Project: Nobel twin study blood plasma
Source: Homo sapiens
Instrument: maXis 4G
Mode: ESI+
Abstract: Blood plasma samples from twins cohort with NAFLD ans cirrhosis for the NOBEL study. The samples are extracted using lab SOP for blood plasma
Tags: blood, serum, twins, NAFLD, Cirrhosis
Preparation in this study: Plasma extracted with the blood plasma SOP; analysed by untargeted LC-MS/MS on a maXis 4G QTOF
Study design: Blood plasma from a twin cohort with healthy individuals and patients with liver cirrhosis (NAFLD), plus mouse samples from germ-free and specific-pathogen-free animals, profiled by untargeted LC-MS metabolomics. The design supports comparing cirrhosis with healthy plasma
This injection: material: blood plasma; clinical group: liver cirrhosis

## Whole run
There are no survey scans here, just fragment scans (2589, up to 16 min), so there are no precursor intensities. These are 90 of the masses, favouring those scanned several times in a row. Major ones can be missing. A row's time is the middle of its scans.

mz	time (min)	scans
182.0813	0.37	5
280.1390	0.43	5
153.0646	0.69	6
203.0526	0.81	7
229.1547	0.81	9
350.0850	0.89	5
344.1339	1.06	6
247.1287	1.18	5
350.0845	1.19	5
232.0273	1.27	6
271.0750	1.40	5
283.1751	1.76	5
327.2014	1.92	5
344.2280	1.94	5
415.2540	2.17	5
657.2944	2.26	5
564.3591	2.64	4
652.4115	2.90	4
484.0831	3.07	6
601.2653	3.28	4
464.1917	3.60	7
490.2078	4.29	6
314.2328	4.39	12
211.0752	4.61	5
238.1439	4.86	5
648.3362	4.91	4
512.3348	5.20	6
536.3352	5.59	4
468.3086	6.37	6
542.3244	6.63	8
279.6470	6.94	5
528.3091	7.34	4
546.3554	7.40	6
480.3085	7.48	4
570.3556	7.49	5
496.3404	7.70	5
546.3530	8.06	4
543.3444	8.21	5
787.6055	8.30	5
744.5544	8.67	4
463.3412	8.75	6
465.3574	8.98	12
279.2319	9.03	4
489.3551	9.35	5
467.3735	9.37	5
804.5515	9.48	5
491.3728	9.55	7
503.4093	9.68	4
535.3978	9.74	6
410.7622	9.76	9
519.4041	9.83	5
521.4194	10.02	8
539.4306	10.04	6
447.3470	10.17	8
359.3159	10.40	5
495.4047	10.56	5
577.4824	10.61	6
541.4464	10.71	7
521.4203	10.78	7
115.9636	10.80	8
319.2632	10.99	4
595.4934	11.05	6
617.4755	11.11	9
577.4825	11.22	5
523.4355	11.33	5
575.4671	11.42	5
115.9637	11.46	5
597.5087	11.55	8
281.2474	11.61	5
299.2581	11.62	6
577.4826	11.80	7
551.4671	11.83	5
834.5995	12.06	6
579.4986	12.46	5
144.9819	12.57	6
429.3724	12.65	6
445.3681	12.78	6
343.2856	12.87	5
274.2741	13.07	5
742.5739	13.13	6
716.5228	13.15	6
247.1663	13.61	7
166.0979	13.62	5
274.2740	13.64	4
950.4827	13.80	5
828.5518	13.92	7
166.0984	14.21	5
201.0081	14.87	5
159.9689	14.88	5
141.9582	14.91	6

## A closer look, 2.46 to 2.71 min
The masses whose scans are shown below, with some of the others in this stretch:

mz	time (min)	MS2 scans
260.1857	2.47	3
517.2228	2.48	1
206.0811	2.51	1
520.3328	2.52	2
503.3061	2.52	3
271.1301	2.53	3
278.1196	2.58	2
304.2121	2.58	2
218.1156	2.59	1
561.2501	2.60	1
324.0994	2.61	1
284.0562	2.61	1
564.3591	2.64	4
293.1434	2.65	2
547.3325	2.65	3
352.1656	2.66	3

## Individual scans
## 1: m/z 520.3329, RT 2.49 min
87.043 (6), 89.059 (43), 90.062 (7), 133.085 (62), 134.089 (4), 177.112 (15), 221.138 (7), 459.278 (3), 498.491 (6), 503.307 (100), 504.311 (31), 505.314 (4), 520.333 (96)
The ion is C22H50NO12+.

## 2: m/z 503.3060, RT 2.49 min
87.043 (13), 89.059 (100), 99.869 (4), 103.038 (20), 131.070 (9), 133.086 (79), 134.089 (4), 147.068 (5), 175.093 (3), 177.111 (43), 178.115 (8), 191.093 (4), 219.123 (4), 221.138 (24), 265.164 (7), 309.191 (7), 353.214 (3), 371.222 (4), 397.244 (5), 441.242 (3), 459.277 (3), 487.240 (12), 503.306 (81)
Tentative: undecaethylene glycol (C22H46O12, [M+H]+), OCCOCCOCCOCCOCCOCCOCCOCCOCCOCCOCCO, or a close isomer. Class: Organic oxygen compounds > Organooxygen compounds.
Peak assignments: 87.043: C4H7O2+; 89.059: C4H9O2+; 131.070: C6H11O3+; 133.086: C6H13O3+; 177.111: C8H17O4+; 221.138: C10H21O5+; 265.164: C12H25O6+; 503.306: C22H47O12+ (precursor)

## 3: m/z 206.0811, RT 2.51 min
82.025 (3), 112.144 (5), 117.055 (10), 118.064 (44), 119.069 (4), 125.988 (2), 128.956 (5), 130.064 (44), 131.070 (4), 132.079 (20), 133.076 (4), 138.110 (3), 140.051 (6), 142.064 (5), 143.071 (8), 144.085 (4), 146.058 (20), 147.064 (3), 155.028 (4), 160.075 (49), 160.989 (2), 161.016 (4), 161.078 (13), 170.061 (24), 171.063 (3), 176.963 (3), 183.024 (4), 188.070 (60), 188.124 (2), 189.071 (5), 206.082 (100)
Neutral formula C11H11NO3 ([M+H]+); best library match Indolelactic acid, SMILES O=C(O)C(O)Cc1c[nH]c2ccccc12. Compound class: Indoles and derivatives.
Peak assignments: 118.064: C8H8N+ (*c1c[nH]c2ccccc12); 130.064: C9H8N+ indolylmethyl (quinolinium); 142.064: C10H8N+ (loss of CH2O2 + H2O); 160.075: C10H10NO+ (loss of CH2O2); 188.070: C11H10NO2+ (loss of H2O); 206.082: C11H12NO3+ (precursor)

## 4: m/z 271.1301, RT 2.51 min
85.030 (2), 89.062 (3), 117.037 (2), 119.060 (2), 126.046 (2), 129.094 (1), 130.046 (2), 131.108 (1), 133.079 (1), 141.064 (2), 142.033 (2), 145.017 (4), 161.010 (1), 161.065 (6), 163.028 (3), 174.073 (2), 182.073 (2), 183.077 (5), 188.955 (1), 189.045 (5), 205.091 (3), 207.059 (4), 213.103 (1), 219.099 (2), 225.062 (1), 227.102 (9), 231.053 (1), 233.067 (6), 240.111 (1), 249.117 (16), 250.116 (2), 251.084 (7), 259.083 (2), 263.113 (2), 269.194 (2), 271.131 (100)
Reads as calcium adduct ion (CaC9H24N2O3Na+). Confidence 0.55.

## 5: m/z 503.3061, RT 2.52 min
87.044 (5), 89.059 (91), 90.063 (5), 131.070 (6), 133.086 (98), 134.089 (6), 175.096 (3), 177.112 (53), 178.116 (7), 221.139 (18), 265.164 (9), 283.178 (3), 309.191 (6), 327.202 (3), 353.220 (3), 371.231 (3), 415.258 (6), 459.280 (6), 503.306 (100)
[M+H]+, C22H46O12, OCCOCCOCCOCCOCCOCCOCCOCCOCCOCCOCCO, undecaethylene glycol [level 2]. (Organic oxygen compounds / Organooxygen compounds).
Peak assignments: 87.044: C4H7O2+; 89.059: C4H9O2+ (*CCOCCO); 131.070: C6H11O3+; 133.086: C6H13O3+ (*CCOCCOCCO); 175.096: C8H15O4+; 177.112: C8H17O4+ (*CCOCCOCCOCCO); 265.164: C12H25O6+ (*CCOCCOCCOCCOCCOCCO); 503.306: C22H47O12+ (precursor)

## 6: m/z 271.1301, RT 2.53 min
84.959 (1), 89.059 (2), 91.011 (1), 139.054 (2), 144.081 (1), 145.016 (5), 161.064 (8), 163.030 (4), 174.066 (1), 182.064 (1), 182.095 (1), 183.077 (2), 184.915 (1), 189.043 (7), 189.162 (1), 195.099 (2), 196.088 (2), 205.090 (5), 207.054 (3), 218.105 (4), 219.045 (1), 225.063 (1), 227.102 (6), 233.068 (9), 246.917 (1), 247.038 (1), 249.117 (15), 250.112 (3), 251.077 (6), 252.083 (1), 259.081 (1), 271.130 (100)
Reads as calcium adduct ion (CaC9H24N2O3Na+). Confidence 0.55.

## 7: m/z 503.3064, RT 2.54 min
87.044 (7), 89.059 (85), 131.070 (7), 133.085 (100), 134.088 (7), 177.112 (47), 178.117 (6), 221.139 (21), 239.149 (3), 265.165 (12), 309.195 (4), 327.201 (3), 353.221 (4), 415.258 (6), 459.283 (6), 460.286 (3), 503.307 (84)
C22H46O12, seen as [M+H]+. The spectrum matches undecaethylene glycol, OCCOCCOCCOCCOCCOCCOCCOCCOCCOCCOCCO (MSI level 2).
Peak assignments: 87.044: C4H7O2+; 89.059: C4H9O2+ (*CCOCCO); 131.070: C6H11O3+; 133.085: C6H13O3+ (*CCOCCOCCO); 177.112: C8H17O4+ (*CCOCCOCCOCCO); 239.149: C10H23O6+ (*OCCOCCOCCOCCOCCO); 327.201: C14H31O8+ (*OCCOCCOCCOCCOCCOCCOCCO); 503.307: C22H47O12+ (precursor)

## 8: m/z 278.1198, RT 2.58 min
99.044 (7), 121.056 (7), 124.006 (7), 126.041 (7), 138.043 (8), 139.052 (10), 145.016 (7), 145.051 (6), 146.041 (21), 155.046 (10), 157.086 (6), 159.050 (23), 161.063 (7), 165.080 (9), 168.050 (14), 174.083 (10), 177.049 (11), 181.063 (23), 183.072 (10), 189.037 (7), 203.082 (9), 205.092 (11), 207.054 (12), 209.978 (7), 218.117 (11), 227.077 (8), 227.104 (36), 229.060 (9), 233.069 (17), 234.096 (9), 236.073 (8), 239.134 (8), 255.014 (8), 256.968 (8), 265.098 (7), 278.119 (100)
Losses from the precursor: C3H6 to 236.073. Fragments with one fitting formula: 145.051 C7H5N4+.

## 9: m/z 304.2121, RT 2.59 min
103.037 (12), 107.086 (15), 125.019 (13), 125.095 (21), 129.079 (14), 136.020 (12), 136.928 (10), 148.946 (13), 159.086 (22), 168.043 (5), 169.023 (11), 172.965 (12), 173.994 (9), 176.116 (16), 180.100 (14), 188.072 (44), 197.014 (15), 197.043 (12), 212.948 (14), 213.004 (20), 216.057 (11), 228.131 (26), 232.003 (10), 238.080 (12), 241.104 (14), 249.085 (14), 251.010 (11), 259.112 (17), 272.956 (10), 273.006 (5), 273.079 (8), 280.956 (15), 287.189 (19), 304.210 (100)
The ion is C15H30NO5+. A better scan would help confirm this. Much of the strong signal is not assigned to this ion.

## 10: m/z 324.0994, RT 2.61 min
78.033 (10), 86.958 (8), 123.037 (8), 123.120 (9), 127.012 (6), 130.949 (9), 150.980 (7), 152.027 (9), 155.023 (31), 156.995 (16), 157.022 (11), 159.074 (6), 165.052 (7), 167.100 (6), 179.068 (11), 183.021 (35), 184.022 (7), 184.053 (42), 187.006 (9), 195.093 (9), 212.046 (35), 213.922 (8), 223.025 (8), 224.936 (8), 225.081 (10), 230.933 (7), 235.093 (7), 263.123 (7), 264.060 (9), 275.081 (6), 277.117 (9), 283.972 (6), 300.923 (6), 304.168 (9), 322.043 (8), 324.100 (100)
Best ion formula, uncertain: C16H19ClNO4+.

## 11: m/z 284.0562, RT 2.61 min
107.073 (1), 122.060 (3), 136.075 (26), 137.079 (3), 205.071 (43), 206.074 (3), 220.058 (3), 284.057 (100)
The ion is C10H13F3NO3S+. Confidence 0.99. Likely class: Pyridines and derivatives.
Peak assignments: 136.075: C8H10NO+; 205.071: C9H10F3NO+•; 220.058: C9H9F3NO2+ (loss of CH4OS); 284.057: C10H13F3NO3S+ (precursor)

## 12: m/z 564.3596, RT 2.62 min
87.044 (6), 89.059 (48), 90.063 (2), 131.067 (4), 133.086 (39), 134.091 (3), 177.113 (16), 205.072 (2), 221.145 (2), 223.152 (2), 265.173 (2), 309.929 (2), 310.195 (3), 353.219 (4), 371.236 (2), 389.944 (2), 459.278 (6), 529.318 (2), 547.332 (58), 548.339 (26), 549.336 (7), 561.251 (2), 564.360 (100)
[M+NH4]+ of C24H50O13, probably dodecaethylene glycol, OCCOCCOCCOCCOCCOCCOCCOCCOCCOCCOCCOCCO. A better scan would help confirm this. Confidence 0.78.
Peak assignments: 87.044: C4H7O2+; 89.059: C4H9O2+ (*CCOCCO); 133.086: C6H13O3+ (*CCOCCOCCO); 459.278: C20H43O11+ (*OCCOCCOCCOCCOCCOCCOCCOCCOCCOCCO); 547.332: C24H51O13+ (loss of NH3); 564.360: C24H54NO13+ (precursor)
Possible structures for C24H50O13 [M+NH4]+ (probability): dodecaethylene glycol, OCCOCCOCCOCCOCCOCCOCCOCCOCCOCCOCCOCCO 78%; something else 22%

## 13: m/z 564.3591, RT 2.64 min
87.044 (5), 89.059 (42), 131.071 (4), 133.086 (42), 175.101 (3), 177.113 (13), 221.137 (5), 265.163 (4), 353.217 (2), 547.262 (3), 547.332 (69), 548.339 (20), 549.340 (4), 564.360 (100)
dodecaethylene glycol, OCCOCCOCCOCCOCCOCCOCCOCCOCCOCCOCCOCCO or a close isomer (C24H50O13, [M+NH4]+). Confidence 0.95. Likely class: Organooxygen compounds.
Peak assignments: 87.044: C4H7O2+; 89.059: C4H9O2+; 133.086: C6H13O3+; 177.113: C8H17O4+; 221.137: C10H21O5+; 265.163: C12H25O6+; 547.332: C24H51O13+ (loss of NH3); 564.360: C24H54NO13+ (precursor)
Possible structures for C24H50O13 [M+NH4]+ (probability): dodecaethylene glycol, OCCOCCOCCOCCOCCOCCOCCOCCOCCOCCOCCOCCO 48%; something else 52%

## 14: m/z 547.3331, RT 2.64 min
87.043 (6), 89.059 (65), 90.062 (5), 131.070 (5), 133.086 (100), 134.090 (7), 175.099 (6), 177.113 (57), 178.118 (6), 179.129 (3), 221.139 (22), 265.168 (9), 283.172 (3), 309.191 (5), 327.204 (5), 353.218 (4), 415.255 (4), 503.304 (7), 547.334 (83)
Elutes with scan 12, and the two masses fit one molecule, C24H50O13, as [M+NH4]+ there and [M+H]+ here. [M+H]+ of C24H50O13, probably dodecaethylene glycol, OCCOCCOCCOCCOCCOCCOCCOCCOCCOCCOCCOCCO. A better scan would help confirm this. Confidence 0.77.
Peak assignments: 87.043: C4H7O2+; 89.059: C4H9O2+ (*CCOCCO); 131.070: C6H11O3+; 133.086: C6H13O3+ (*CCOCCOCCO); 309.191: C14H29O7+ (*CCOCCOCCOCCOCCOCCOCCO); 503.304: C22H47O12+ (loss of C2H4O); 547.334: C24H51O13+ (precursor)
Possible structures for C24H50O13 [M+H]+ (probability): dodecaethylene glycol, OCCOCCOCCOCCOCCOCCOCCOCCOCCOCCOCCOCCO 77%; something else 23%

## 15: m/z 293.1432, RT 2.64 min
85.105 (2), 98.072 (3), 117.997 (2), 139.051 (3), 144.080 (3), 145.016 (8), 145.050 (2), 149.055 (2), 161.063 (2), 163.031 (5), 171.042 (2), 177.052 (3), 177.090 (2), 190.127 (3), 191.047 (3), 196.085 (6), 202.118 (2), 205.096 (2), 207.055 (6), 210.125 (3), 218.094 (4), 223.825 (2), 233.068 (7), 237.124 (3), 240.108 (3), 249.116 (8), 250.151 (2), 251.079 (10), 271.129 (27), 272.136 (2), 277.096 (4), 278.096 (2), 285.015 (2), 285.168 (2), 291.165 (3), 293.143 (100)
No confident match or formula.

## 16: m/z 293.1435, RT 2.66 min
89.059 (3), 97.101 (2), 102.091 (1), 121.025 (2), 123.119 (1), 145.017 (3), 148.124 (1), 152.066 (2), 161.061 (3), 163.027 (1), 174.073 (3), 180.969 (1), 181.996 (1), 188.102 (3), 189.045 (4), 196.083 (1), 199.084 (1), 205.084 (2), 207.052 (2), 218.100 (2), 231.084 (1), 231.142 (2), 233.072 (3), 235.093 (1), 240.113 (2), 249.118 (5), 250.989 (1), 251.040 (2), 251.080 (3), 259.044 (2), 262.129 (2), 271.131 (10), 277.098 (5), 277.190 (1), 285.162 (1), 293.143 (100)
Fragments with one fitting formula: 102.091 C5H12NO+, 97.101 C7H13+, 89.059 C4H9O2+.

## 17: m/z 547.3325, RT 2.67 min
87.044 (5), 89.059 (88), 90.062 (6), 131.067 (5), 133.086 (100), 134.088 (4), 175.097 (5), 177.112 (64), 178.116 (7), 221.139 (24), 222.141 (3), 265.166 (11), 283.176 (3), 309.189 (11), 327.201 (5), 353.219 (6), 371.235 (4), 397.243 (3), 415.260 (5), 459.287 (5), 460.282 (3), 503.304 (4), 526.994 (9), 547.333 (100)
Appears at about the same time as scan 12, and together they fit one molecule, C24H50O13, as [M+NH4]+ there and [M+H]+ here. [M+H]+ of C24H50O13; probably dodecaethylene glycol, OCCOCCOCCOCCOCCOCCOCCOCCOCCOCCOCCOCCO or a near isomer. Confidence 0.80. Likely class: Organooxygen compounds.
Peak assignments: 87.044: C4H7O2+; 89.059: C4H9O2+; 133.086: C6H13O3+; 177.112: C8H17O4+; 327.201: C14H31O8+; 503.304: C22H47O12+ (loss of C2H4O); 547.333: C24H51O13+ (precursor)
Possible structures for C24H50O13 [M+H]+ (probability): dodecaethylene glycol, OCCOCCOCCOCCOCCOCCOCCOCCOCCOCCOCCOCCO 35%; something else 65%

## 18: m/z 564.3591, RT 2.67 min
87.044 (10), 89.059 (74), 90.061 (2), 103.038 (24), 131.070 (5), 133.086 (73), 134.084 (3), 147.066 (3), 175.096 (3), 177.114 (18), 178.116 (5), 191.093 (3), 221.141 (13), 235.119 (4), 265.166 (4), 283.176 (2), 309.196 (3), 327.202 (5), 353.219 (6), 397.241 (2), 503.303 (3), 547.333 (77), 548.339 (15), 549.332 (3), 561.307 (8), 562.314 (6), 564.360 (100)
The ion is C24H54NO13+. Confidence 1.00. Likely class: Organooxygen compounds.
Peak assignments: 87.044: C4H7O2+; 89.059: C4H9O2+; 103.038: C4H7O3+; 131.070: C6H11O3+; 133.086: C6H13O3+; 177.114: C11H15NO+•; 221.141: C13H19NO2+•; 564.360: C24H54NO13+ (precursor)

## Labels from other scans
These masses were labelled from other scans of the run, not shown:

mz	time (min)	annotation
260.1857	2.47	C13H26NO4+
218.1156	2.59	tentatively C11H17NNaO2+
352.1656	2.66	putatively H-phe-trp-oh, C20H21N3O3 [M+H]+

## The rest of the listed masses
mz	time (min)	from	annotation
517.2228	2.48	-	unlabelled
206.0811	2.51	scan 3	putatively Indolelactic acid, C11H11NO3 [M+H]+
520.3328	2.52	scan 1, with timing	probably [M+NH4]+ of the molecule that gives 503.3061 (putatively undecaethylene glycol), usually a lab contaminant
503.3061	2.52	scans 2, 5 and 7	putatively undecaethylene glycol, C22H46O12 [M+H]+, usually a lab contaminant
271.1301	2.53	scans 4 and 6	probably a calcium adduct ion, in a PEG-type series, so probably a contaminant
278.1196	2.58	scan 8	unlabelled
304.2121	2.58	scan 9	probably C15H30NO5+ (the spectrum may be mixed)
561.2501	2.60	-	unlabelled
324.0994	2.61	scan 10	tentatively C16H19ClNO4+
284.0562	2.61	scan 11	C10H13F3NO3S+
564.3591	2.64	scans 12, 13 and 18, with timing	probably [M+NH4]+ of the molecule that gives 547.3325 (likely dodecaethylene glycol), usually a lab contaminant
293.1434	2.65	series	probably an ethoxylated polymer, in a series 44.026 Da apart in neutral mass
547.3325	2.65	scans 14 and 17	likely dodecaethylene glycol, C24H50O13 [M+H]+, usually a lab contaminant

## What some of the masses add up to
- At 2.52 min, 2 masses probably come from one molecule, putatively undecaethylene glycol (C22H46O12), usually a lab contaminant: 503.3061 [M+H]+ and 520.3328 [M+NH4]+.
- At 2.65 min, 2 masses probably come from one molecule, likely dodecaethylene glycol (C24H50O13), usually a lab contaminant: 547.3325 [M+H]+ and 564.3591 [M+NH4]+.